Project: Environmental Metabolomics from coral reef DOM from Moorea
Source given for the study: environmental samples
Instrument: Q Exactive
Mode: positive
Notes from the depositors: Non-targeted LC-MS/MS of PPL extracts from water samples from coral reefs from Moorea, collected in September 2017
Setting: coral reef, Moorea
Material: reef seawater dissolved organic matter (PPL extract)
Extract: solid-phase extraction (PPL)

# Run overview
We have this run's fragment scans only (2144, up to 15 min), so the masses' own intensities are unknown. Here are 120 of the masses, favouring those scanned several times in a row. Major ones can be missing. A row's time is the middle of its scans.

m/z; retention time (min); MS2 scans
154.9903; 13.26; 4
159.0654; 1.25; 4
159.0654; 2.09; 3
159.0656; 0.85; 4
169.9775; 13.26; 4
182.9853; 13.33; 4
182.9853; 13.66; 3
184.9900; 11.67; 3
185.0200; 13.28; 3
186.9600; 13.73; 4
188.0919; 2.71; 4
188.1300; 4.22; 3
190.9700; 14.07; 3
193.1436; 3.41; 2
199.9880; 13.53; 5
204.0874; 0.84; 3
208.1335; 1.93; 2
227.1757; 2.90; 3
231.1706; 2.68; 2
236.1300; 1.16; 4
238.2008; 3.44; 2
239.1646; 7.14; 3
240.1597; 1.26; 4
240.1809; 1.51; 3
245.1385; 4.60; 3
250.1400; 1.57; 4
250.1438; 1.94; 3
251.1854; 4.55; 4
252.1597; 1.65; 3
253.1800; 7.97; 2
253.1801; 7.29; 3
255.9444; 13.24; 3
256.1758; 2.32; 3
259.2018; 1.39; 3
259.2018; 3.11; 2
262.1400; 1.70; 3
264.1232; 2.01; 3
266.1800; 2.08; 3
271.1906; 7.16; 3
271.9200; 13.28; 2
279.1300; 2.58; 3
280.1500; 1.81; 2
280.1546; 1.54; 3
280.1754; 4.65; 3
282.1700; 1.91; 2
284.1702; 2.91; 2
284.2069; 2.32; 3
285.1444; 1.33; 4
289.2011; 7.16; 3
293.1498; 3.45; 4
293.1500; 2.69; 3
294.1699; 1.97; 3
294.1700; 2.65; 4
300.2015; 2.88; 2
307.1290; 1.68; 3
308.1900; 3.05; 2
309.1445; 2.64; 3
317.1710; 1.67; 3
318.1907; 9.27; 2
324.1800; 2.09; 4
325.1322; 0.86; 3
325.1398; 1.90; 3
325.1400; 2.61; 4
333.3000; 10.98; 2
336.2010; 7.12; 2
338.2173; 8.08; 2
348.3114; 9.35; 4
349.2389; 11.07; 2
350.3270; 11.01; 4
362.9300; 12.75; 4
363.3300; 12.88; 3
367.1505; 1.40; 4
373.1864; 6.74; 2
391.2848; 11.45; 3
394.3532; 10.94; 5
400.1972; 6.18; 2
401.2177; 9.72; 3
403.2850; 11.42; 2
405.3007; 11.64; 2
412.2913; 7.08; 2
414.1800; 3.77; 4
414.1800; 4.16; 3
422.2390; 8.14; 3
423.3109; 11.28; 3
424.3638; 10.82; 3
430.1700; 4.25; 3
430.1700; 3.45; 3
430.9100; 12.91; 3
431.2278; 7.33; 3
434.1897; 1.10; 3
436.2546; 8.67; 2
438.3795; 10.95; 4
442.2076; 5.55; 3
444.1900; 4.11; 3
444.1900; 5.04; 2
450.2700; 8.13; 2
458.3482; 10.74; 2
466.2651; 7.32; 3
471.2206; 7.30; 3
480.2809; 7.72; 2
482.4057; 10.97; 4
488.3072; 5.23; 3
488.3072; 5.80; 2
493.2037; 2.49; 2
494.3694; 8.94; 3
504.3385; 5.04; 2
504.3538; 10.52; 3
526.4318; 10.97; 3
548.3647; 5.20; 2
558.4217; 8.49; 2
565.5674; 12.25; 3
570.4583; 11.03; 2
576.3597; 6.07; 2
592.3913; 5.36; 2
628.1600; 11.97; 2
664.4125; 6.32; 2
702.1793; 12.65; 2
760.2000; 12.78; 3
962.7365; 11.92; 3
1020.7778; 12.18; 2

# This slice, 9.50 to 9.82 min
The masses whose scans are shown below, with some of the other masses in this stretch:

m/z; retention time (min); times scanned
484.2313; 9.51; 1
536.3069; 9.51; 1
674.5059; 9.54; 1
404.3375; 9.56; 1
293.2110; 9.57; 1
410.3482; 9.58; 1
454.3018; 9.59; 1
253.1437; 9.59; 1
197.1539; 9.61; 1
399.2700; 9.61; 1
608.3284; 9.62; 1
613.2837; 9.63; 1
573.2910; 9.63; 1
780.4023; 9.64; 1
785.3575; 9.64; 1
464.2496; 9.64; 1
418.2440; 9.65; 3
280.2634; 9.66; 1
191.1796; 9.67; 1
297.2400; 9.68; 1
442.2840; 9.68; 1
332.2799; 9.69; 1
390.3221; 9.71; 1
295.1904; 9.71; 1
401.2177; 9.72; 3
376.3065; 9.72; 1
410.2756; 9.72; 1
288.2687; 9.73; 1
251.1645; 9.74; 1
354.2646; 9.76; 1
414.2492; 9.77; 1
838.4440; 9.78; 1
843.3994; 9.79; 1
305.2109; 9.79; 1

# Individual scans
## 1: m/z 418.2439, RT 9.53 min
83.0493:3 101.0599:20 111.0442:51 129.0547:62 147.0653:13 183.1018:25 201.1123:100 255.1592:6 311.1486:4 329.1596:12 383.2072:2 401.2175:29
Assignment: Ion formula C20H36NO8+; adduct and structure open. Estimated probability 1.00.
Assigned peaks: m/z 101.0599 C5H9O2+; m/z 111.0442 C6H7O2+; m/z 129.0547 C6H9O3+; m/z 147.0653 C6H11O4+; m/z 183.1018 C10H15O3+; m/z 201.1123 C10H17O4+; m/z 255.1592 C14H23O4+; m/z 329.1596 C16H25O7+ (loss of C4H11NO); m/z 401.2175 C20H33O8+ (loss of NH3)

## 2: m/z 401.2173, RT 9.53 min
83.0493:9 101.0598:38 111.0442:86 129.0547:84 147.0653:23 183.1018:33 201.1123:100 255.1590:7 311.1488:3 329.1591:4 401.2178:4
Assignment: Ion formula C20H33O8+; adduct and structure open. Estimated probability 1.00. Likely class: Carboxylic acids and derivatives.
Assigned peaks: m/z 83.0493 C5H7O+; m/z 101.0598 C5H9O2+; m/z 111.0442 C6H7O2+; m/z 129.0547 C6H9O3+; m/z 147.0653 C6H11O4+; m/z 183.1018 C10H15O3+; m/z 201.1123 C10H17O4+; m/z 255.1590 C14H23O4+; m/z 329.1591 C16H25O7+ (loss of C4H8O); m/z 401.2178 precursor

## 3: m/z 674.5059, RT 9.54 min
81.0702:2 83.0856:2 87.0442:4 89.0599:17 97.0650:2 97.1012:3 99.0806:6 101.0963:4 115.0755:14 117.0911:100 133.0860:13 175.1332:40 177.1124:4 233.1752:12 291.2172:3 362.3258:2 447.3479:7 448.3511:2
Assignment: [M+NH4]+ of C33H68O12; best candidate, uncertain: PPG (11), CC(O)COC(C)COC(C)COC(C)COC(C)COC(C)COC(C)COC(C)COC(C)COC(C)COC(C)CO. Estimated probability 0.70.
Possible structures for C33H68O12 [M+NH4]+ (probability): PPG (11), CC(O)COC(C)COC(C)COC(C)COC(C)COC(C)COC(C)COC(C)COC(C)COC(C)COC(C)CO: 70%; something else: 30%
Assigned peaks: m/z 89.0599 C4H9O2+; m/z 99.0806 C6H11O+; m/z 115.0755 C6H11O2+; m/z 117.0911 C6H13O2+; m/z 133.0860 C6H13O3+; m/z 175.1332 C9H19O3+; m/z 233.1752 C12H25O4+

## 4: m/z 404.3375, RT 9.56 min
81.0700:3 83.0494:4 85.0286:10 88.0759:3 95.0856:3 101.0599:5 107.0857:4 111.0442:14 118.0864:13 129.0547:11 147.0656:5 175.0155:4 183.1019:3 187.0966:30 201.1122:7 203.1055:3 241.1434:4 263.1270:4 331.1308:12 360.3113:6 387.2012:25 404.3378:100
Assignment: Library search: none. No confident formula. Fragments with one fitting formula: 147.0656 C6H11O4+, 129.0547 C6H9O3+, 118.0864 C5H12NO2+, 111.0442 C6H7O2+, 107.0857 C8H11+, 101.0599 C5H9O2+, 95.0856 C7H11+, 88.0759 C4H10NO+, 85.0286 C4H5O2+, 83.0494 C5H7O+, 81.0700 C6H9+.

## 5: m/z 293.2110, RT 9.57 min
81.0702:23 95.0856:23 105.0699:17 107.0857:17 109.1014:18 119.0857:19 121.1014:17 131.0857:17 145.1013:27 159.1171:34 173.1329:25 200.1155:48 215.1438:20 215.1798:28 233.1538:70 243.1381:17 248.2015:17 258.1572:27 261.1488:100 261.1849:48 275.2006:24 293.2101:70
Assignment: Ion formula C18H29O3+; adduct and structure open. Estimated probability 0.98.
Assigned peaks: m/z 81.0702 C6H9+; m/z 95.0856 C7H11+; m/z 105.0699 C8H9+; m/z 107.0857 C8H11+; m/z 109.1014 C8H13+; m/z 119.0857 C9H11+; m/z 121.1014 C9H13+; m/z 131.0857 C10H11+; m/z 145.1013 C11H13+; m/z 159.1171 C12H15+; m/z 173.1329 C13H17+; m/z 215.1438 C15H19O+; m/z 215.1798 C16H23+ (loss of C2H6O3); m/z 233.1538 C15H21O2+ (loss of C3H8O); m/z 261.1849 C17H25O2+ (loss of CH4O); m/z 275.2006 C18H27O2+ (loss of H2O); m/z 293.2101 precursor

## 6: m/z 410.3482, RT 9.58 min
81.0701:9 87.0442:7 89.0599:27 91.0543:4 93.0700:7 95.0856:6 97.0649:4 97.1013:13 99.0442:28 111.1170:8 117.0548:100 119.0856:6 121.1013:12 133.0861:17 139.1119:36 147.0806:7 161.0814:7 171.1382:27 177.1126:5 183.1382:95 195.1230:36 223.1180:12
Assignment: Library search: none. No confident formula. Fragments with one fitting formula: 171.1382 C10H19O2+, 161.0814 C7H13O4+, 139.1119 C9H15O+, 133.0861 C6H13O3+, 121.1013 C9H13+, 119.0856 C9H11+, 117.0548 C5H9O3+, 111.1170 C8H15+, 99.0442 C5H7O2+, 97.1013 C7H13+, 95.0856 C7H11+, 93.0700 C7H9+, 89.0599 C4H9O2+, 87.0442 C4H7O2+, 81.0701 C6H9+.

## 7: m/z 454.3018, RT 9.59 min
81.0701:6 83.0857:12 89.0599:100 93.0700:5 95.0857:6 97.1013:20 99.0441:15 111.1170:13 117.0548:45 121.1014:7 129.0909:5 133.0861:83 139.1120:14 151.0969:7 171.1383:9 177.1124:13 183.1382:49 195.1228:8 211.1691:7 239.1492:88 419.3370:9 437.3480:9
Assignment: Ion C21H44NO9+, likely [M+NH4]+ of C21H40O9; structure open. Estimated probability 0.84.
Assigned peaks: m/z 81.0701 C6H9+; m/z 83.0857 C6H11+; m/z 89.0599 C4H9O2+; m/z 93.0700 C7H9+; m/z 95.0857 C7H11+; m/z 97.1013 C7H13+; m/z 99.0441 C5H7O2+; m/z 111.1170 C8H15+; m/z 117.0548 C5H9O3+; m/z 121.1014 C9H13+; m/z 129.0909 C7H13O2+; m/z 133.0861 C6H13O3+; m/z 139.1120 C9H15O+; m/z 151.0969 C6H15O4+; m/z 171.1383 C10H19O2+; m/z 177.1124 C8H17O4+; m/z 183.1382 C11H19O2+; m/z 195.1228 C8H19O5+; m/z 211.1691 C13H23O2+; m/z 239.1492 C10H23O6+

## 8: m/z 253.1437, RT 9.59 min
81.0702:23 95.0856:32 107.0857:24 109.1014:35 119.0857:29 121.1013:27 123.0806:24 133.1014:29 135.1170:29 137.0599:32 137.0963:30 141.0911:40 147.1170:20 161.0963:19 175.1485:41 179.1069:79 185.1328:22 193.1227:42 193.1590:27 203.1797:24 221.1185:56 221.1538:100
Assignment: Ion C14H21O4+, likely [M+H]+ of C14H20O4; structure open. Estimated probability 0.93.
Assigned peaks: m/z 81.0702 C6H9+; m/z 95.0856 C7H11+; m/z 107.0857 C8H11+; m/z 109.1014 C8H13+; m/z 119.0857 C9H11+; m/z 121.1013 C9H13+; m/z 123.0806 C8H11O+; m/z 133.1014 C10H13+; m/z 135.1170 C10H15+; m/z 137.0599 C8H9O2+; m/z 137.0963 C9H13O+; m/z 141.0911 C8H13O2+; m/z 147.1170 C11H15+; m/z 161.0963 C11H13O+ (loss of C3H8O3); m/z 175.1485 C13H19+ (loss of CH2O4); m/z 179.1069 C11H15O2+ (loss of C3H6O2); m/z 193.1227 C12H17O2+ (loss of C2H4O2)

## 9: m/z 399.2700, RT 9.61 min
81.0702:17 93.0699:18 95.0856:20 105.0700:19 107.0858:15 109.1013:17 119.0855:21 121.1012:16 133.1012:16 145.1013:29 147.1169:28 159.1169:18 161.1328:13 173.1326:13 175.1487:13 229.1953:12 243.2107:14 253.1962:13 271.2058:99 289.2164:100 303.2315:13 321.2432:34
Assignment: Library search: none. No confident formula. Fragments with one fitting formula: 173.1326 C13H17+, 161.1328 C12H17+, 159.1169 C12H15+, 147.1169 C11H15+, 145.1013 C11H13+, 133.1012 C10H13+, 121.1012 C9H13+, 119.0855 C9H11+, 109.1013 C8H13+, 107.0858 C8H11+, 105.0700 C8H9+, 95.0856 C7H11+, 93.0699 C7H9+, 81.0702 C6H9+.

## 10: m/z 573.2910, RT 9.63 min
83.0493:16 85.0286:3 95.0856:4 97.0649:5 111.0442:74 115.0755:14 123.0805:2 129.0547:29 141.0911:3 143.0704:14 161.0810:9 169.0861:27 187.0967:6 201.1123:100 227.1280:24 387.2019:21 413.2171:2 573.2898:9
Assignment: Ion formula probably C28H45O12+. This ion alone may not settle the call. Estimated probability 0.85.
Assigned peaks: m/z 83.0493 C5H7O+; m/z 97.0649 C6H9O+; m/z 111.0442 C6H7O2+; m/z 115.0755 C6H11O2+; m/z 129.0547 C6H9O3+; m/z 143.0704 C7H11O3+; m/z 161.0810 C7H13O4+; m/z 169.0861 C9H13O3+; m/z 187.0967 C9H15O4+; m/z 201.1123 C10H17O4+; m/z 227.1280 C12H19O4+; m/z 387.2019 C19H31O8+; m/z 573.2898 precursor

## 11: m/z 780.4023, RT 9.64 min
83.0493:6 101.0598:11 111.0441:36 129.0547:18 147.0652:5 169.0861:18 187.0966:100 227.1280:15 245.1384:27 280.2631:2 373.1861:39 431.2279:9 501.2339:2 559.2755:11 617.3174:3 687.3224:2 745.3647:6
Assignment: Ion C36H62NO17+, likely [M+NH4]+ of C36H58O17; structure open. Estimated probability 0.75.
Assigned peaks: m/z 83.0493 C5H7O+; m/z 101.0598 C5H9O2+; m/z 111.0441 C6H7O2+; m/z 129.0547 C6H9O3+; m/z 147.0652 C6H11O4+; m/z 169.0861 C9H13O3+; m/z 187.0966 C9H15O4+; m/z 227.1280 C12H19O4+; m/z 245.1384 C12H21O5+; m/z 373.1861 C18H29O8+; m/z 431.2279 C21H35O9+; m/z 559.2755 C27H43O12+; m/z 745.3647 C36H57O16+ (loss of H2O + NH3)

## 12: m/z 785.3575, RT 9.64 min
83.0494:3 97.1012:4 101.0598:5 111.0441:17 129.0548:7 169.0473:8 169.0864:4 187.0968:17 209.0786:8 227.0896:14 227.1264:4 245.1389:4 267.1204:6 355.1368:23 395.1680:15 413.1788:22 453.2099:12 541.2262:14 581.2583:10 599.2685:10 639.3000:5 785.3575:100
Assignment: Comes out with scan 11, and the two masses fit one molecule, C36H58O17, as [M+NH4]+ there and [M+Na]+ here. The ion is then C36H58NaO17+.
Assigned peaks: m/z 83.0494 C5H7O+; m/z 97.1012 C7H13+; m/z 101.0598 C5H9O2+; m/z 111.0441 C6H7O2+; m/z 129.0548 C6H9O3+; m/z 169.0473 C6H10NaO4+; m/z 169.0864 C9H13O3+; m/z 187.0968 C9H15O4+; m/z 209.0786 C9H14NaO4+; m/z 227.0896 C9H16NaO5+; m/z 227.1264 C10H20NaO4+; m/z 245.1389 C12H21O5+; m/z 267.1204 C12H20NaO5+; m/z 355.1368 C15H24NaO8+; m/z 395.1680 C18H28NaO8+; m/z 413.1788 C18H30NaO9+; m/z 453.2099 C21H34NaO9+; m/z 541.2262 C24H38NaO12+; m/z 639.3000 C30H48NaO13+; m/z 785.3575 precursor

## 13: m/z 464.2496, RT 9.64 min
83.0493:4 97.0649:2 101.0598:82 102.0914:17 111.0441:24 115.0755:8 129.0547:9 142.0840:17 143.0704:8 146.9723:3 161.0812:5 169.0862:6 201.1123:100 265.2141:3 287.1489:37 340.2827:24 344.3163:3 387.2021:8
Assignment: Ion C21H38NO10+, likely [M+NH4]+ of C21H34O10; structure open. This ion alone may not settle the call. Estimated probability 0.86.
Assigned peaks: m/z 83.0493 C5H7O+; m/z 101.0598 C5H9O2+; m/z 111.0441 C6H7O2+; m/z 115.0755 C6H11O2+; m/z 129.0547 C6H9O3+; m/z 143.0704 C7H11O3+; m/z 161.0812 C7H13O4+; m/z 169.0862 C9H13O3+; m/z 201.1123 C10H17O4+; m/z 287.1489 C14H23O6+; m/z 387.2021 C19H31O8+ (loss of C2H7NO2)

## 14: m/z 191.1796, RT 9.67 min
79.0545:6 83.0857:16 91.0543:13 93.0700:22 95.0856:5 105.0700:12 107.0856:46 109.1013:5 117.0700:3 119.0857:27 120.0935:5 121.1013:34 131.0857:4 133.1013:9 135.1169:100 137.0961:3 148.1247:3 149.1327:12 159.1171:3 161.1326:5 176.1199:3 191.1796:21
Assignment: Ion formula C14H23+; adduct and structure open. Possibly formed in the source. Estimated probability 1.00.
Assigned peaks: m/z 79.0545 C6H7+; m/z 83.0857 C6H11+; m/z 91.0543 C7H7+; m/z 93.0700 C7H9+ (loss of C7H14); m/z 95.0856 C7H11+ (loss of C7H12); m/z 105.0700 C8H9+ (loss of C6H14); m/z 107.0856 C8H11+ (loss of C6H12); m/z 109.1013 C8H13+ (loss of C6H10); m/z 119.0857 C9H11+ (loss of C5H12); m/z 121.1013 C9H13+ (loss of C5H10); m/z 133.1013 C10H13+ (loss of C4H10); m/z 135.1169 C10H15+ (loss of C4H8); m/z 149.1327 C11H17+ (loss of C3H6); m/z 161.1326 C12H17+ (loss of C2H6); m/z 191.1796 precursor

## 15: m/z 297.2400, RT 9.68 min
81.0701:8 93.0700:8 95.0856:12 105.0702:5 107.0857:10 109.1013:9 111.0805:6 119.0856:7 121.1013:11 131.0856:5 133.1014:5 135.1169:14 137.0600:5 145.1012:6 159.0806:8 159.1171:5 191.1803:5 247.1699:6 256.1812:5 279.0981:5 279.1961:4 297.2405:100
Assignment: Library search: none. No confident formula. Fragments with one fitting formula: 95.0856 C7H11+, 93.0700 C7H9+, 81.0701 C6H9+.

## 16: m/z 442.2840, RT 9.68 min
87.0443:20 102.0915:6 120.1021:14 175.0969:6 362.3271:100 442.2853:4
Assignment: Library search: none. Ranked ion formulas (unconfirmed): C20H44NO7S+, score 0.19. Neutral losses: SO3 to 362.3271. Fragments with one fitting formula: 120.1021 C5H14NO2+, 102.0915 C5H12NO+, 87.0443 C4H7O2+.

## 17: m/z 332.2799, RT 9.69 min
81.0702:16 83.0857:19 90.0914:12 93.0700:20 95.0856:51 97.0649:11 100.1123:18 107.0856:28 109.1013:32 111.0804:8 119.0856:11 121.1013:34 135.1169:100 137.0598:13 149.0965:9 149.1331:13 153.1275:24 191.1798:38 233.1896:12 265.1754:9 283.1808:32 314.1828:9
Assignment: Ion C18H38NO4+, likely [M+NH4]+ of C18H34O4; structure open. Estimated probability 0.85.
Possible structures for C18H34O4 [M+NH4]+ (probability): CC(C)CC(C)(C#CC(C)(CC(C)C)OCCO)OCCO: 29%; something else: 71%
Assigned peaks: m/z 81.0702 C6H9+; m/z 83.0857 C6H11+; m/z 93.0700 C7H9+; m/z 95.0856 C7H11+; m/z 97.0649 C6H9O+; m/z 107.0856 C8H11+; m/z 109.1013 C8H13+; m/z 111.0804 C7H11O+; m/z 119.0856 C9H11+; m/z 121.1013 C9H13+; m/z 135.1169 C10H15+; m/z 137.0598 C8H9O2+; m/z 149.0965 C10H13O+; m/z 149.1331 C11H17+; m/z 153.1275 C10H17O+; m/z 233.1896 C16H25O+

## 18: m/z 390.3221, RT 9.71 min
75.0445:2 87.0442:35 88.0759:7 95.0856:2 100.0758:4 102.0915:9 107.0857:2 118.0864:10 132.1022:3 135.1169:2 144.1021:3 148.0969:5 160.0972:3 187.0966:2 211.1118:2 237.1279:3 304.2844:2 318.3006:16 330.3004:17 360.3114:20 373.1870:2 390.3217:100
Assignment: Ion formula C21H44NO5+; adduct and structure open. Estimated probability 0.98.
Assigned peaks: m/z 75.0445 C3H7O2+; m/z 87.0442 C4H7O2+; m/z 88.0759 C4H10NO+; m/z 95.0856 C7H11+; m/z 100.0758 C5H10NO+; m/z 102.0915 C5H12NO+; m/z 107.0857 C8H11+; m/z 118.0864 C5H12NO2+; m/z 132.1022 C6H14NO2+; m/z 135.1169 C10H15+; m/z 144.1021 C7H14NO2+; m/z 148.0969 C6H14NO3+; m/z 160.0972 C7H14NO3+; m/z 187.0966 C9H15O4+; m/z 304.2844 C17H38NO3+ (loss of C4H6O2); m/z 318.3006 C18H40NO3+ (loss of C3H4O2); m/z 330.3004 C19H40NO3+ (loss of C2H4O2); m/z 360.3114 C20H42NO4+ (loss of CH2O); m/z 390.3217 precursor

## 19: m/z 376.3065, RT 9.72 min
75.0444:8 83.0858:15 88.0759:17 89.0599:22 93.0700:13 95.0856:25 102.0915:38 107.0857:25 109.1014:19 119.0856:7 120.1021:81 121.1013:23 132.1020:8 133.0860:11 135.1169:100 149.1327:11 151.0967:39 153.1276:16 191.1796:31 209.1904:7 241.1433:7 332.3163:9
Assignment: Ion formula probably C20H42NO5+. Estimated probability 0.72.
Assigned peaks: m/z 75.0444 C3H7O2+; m/z 83.0858 C6H11+; m/z 93.0700 C7H9+; m/z 95.0856 C7H11+; m/z 107.0857 C8H11+; m/z 109.1014 C8H13+; m/z 119.0856 C9H11+; m/z 121.1013 C9H13+; m/z 135.1169 C10H15+; m/z 149.1327 C11H17+; m/z 151.0967 C6H15O4+; m/z 153.1276 C10H17O+; m/z 191.1796 C14H23+; m/z 332.3163 C19H42NO3+ (loss of CO2)

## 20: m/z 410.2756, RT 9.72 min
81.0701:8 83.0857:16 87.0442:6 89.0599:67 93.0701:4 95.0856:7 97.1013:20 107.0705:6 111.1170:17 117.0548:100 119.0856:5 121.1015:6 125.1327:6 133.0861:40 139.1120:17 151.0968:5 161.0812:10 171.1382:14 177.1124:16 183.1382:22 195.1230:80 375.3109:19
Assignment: Ion C19H40NO8+, likely [M+NH4]+ of C19H36O8; structure open. Estimated probability 0.83.
Assigned peaks: m/z 81.0701 C6H9+; m/z 83.0857 C6H11+; m/z 87.0442 C4H7O2+; m/z 89.0599 C4H9O2+; m/z 93.0701 C7H9+; m/z 95.0856 C7H11+; m/z 97.1013 C7H13+; m/z 107.0705 C4H11O3+; m/z 111.1170 C8H15+; m/z 117.0548 C5H9O3+; m/z 119.0856 C9H11+; m/z 121.1015 C9H13+; m/z 125.1327 C9H17+; m/z 133.0861 C6H13O3+; m/z 139.1120 C9H15O+; m/z 151.0968 C6H15O4+; m/z 161.0812 C7H13O4+; m/z 171.1382 C10H19O2+; m/z 177.1124 C8H17O4+; m/z 183.1382 C11H19O2+; m/z 195.1230 C8H19O5+

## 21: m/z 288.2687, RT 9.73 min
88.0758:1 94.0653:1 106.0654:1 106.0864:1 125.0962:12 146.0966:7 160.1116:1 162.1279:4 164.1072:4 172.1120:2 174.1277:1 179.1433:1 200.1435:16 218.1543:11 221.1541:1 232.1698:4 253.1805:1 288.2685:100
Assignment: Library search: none. No confident formula. Fragments with one fitting formula: 162.1279 C11H16N+, 146.0966 C10H12N+, 106.0654 C7H8N+, 94.0653 C6H8N+.

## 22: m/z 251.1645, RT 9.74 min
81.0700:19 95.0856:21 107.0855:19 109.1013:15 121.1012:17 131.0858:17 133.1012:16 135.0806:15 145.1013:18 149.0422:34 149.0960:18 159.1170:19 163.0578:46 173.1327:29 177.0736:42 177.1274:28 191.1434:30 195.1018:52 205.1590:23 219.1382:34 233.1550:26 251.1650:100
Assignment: Ion C15H23O3+, likely [M+H]+ of C15H22O3; structure open. Estimated probability 0.94.
Possible structures for C15H22O3 [M+H]+ (probability): 3,5-Di-Tert-Butyl-4-Hydroxybenzoic Acid, CC(C)(C)c1cc(C(=O)O)cc(C(C)(C)C)c1O: 13%; something else: 87%
Assigned peaks: m/z 81.0700 C6H9+; m/z 95.0856 C7H11+; m/z 107.0855 C8H11+; m/z 109.1013 C8H13+; m/z 121.1012 C9H13+; m/z 131.0858 C10H11+; m/z 133.1012 C10H13+; m/z 135.0806 C9H11O+; m/z 145.1013 C11H13+; m/z 149.0960 C10H13O+; m/z 159.1170 C12H15+ (loss of C3H8O3); m/z 173.1327 C13H17+ (loss of C2H6O3); m/z 177.1274 C12H17O+ (loss of C3H6O2); m/z 191.1434 C13H19O+ (loss of C2H4O2); m/z 195.1018 C11H15O3+ (loss of C4H8); m/z 205.1590 C14H21O+ (loss of CH2O2); m/z 219.1382 C14H19O2+ (loss of CH4O); m/z 251.1650 precursor

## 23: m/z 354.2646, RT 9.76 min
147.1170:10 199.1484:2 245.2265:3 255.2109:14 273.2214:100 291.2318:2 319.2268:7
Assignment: Ion formula C20H36NO4+; adduct and structure open. Estimated probability 1.00. Likely class: Prenol lipids.
Assigned peaks: m/z 147.1170 C11H15+; m/z 255.2109 C19H27+; m/z 273.2214 C19H29O+; m/z 319.2268 C20H31O3+ (loss of H2O + NH3)

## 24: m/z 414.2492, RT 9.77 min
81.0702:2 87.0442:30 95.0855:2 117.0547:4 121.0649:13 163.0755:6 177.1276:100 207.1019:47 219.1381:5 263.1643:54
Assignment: Ion C21H36NO7+, likely [M+NH4]+ of C21H32O7; structure open. Estimated probability 0.88. Likely class: Benzene and substituted derivatives.
Assigned peaks: m/z 87.0442 C4H7O2+; m/z 117.0547 C5H9O3+; m/z 121.0649 C8H9O+; m/z 163.0755 C10H11O2+; m/z 177.1276 C12H17O+; m/z 207.1019 C12H15O3+; m/z 219.1381 C14H19O2+; m/z 263.1643 C16H23O3+

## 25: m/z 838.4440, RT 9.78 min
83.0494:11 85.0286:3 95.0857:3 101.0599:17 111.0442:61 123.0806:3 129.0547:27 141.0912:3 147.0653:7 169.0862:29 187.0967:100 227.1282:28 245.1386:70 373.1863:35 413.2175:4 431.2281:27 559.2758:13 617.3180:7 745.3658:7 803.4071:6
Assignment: Ion C39H68NO18+, likely [M+NH4]+ of C39H64O18; structure open. Estimated probability 0.82.
Assigned peaks: m/z 83.0494 C5H7O+; m/z 101.0599 C5H9O2+; m/z 111.0442 C6H7O2+; m/z 129.0547 C6H9O3+; m/z 147.0653 C6H11O4+; m/z 169.0862 C9H13O3+; m/z 187.0967 C9H15O4+; m/z 227.1282 C12H19O4+; m/z 245.1386 C12H21O5+; m/z 373.1863 C18H29O8+; m/z 431.2281 C21H35O9+; m/z 559.2758 C27H43O12+; m/z 617.3180 C30H49O13+; m/z 745.3658 C36H57O16+; m/z 803.4071 C39H63O17+ (loss of H2O + NH3)

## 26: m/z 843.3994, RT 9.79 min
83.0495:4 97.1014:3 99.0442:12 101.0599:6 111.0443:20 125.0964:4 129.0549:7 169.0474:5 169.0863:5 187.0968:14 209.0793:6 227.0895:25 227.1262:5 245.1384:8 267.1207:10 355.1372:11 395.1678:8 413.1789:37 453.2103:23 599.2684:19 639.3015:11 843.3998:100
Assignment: Appears at about the same time as scan 25, and the two masses fit one molecule, C39H64O18, as [M+NH4]+ there and [M+Na]+ here. The ion is then C39H64NaO18+.
Assigned peaks: m/z 83.0495 C5H7O+; m/z 97.1014 C7H13+; m/z 99.0442 C5H7O2+; m/z 101.0599 C5H9O2+; m/z 111.0443 C6H7O2+; m/z 125.0964 C8H13O+; m/z 129.0549 C6H9O3+; m/z 169.0474 C6H10NaO4+; m/z 169.0863 C9H13O3+; m/z 187.0968 C9H15O4+; m/z 209.0793 C9H14NaO4+; m/z 227.0895 C9H16NaO5+; m/z 227.1262 C10H20NaO4+; m/z 245.1384 C12H21O5+; m/z 267.1207 C12H20NaO5+; m/z 355.1372 C15H24NaO8+; m/z 395.1678 C18H28NaO8+; m/z 413.1789 C18H30NaO9+; m/z 453.2103 C21H34NaO9+; m/z 843.3998 precursor

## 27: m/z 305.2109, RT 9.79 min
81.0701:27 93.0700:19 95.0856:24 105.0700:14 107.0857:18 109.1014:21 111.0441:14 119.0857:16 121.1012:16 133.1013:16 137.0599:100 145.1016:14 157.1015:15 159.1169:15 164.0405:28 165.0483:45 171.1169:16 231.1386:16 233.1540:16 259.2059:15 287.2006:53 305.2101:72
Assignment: Ion formula C19H29O3+; adduct and structure open. Estimated probability 1.00.
Possible structures for C19H28O3 [M+H]+ (probability): 11-Ketoandrosterone, CC12CC(=O)C3C(CCC4CC(O)CCC43C)C1CCC2=O: 12%; 1-(4-hydroxy-3-methoxyphenyl)dodec-7-en-3-one, CCCCC=CCCCC(=O)CCc1ccc(O)c(OC)c1: 4%; something else: 84%
Assigned peaks: m/z 81.0701 C6H9+; m/z 93.0700 C7H9+; m/z 95.0856 C7H11+; m/z 105.0700 C8H9+; m/z 107.0857 C8H11+; m/z 109.1014 C8H13+; m/z 111.0441 C6H7O2+; m/z 119.0857 C9H11+; m/z 121.1012 C9H13+; m/z 133.1013 C10H13+; m/z 137.0599 C8H9O2+; m/z 145.1016 C11H13+; m/z 157.1015 C12H13+; m/z 159.1169 C12H15+; m/z 171.1169 C13H15+; m/z 231.1386 C15H19O2+ (loss of C4H10O); m/z 233.1540 C15H21O2+ (loss of C4H8O); m/z 259.2059 C18H27O+ (loss of CH2O2); m/z 287.2006 C19H27O2+ (loss of H2O); m/z 305.2101 precursor

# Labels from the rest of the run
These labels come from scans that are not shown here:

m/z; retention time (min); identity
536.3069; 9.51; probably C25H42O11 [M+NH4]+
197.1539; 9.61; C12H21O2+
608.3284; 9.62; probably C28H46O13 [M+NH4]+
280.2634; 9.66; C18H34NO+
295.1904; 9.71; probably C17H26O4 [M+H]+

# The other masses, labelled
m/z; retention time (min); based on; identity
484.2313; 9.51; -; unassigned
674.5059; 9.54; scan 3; tentatively PPG (11), C33H68O12 [M+NH4]+, usually a lab contaminant
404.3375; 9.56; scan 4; unassigned
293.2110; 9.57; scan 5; C18H29O3+
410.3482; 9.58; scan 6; unassigned
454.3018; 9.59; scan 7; probably C21H40O9 [M+NH4]+
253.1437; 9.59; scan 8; probably C14H20O4 [M+H]+
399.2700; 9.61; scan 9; unassigned
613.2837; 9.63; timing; probably [M+Na]+ of the molecule that gives 608.3284 (C28H46O13)
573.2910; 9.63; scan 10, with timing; probably [M+H-H2O]+ of the molecule that gives 608.3284 (C28H46O13)
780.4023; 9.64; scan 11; probably C36H58O17 [M+NH4]+
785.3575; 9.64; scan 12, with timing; probably [M+Na]+ of the molecule that gives 780.4023 (C36H58O17)
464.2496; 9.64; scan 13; probably C21H34O10 [M+NH4]+
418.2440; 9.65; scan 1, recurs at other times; C20H36NO8+ (perhaps background, or a peak's tail)
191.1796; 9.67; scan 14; C14H23+
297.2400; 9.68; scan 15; unassigned
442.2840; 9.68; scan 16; unassigned
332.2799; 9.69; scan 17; probably C18H34O4 [M+NH4]+
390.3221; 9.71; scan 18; C21H44NO5+
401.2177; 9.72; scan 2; C20H33O8+
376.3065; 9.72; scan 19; tentatively C20H42NO5+
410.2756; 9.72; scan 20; probably C19H36O8 [M+NH4]+
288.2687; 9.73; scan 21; unassigned
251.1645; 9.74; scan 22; probably C15H22O3 [M+H]+
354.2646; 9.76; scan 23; C20H36NO4+
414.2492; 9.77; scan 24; probably C21H32O7 [M+NH4]+
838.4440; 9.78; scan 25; probably C39H64O18 [M+NH4]+
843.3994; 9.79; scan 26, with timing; probably [M+Na]+ of the molecule that gives 838.4440 (C39H64O18)
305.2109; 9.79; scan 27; C19H29O3+

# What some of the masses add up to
- At 9.62 min, 3 masses probably come from one molecule, C28H46O13: 608.3284 [M+NH4]+, 613.2837 [M+Na]+ and 573.2910 [M+H-H2O]+.
- At 9.64 min, 2 masses probably come from one molecule, C36H58O17: 780.4023 [M+NH4]+ and 785.3575 [M+Na]+.
- At 9.78 min, 2 masses probably come from one molecule, C39H64O18: 838.4440 [M+NH4]+ and 843.3994 [M+Na]+.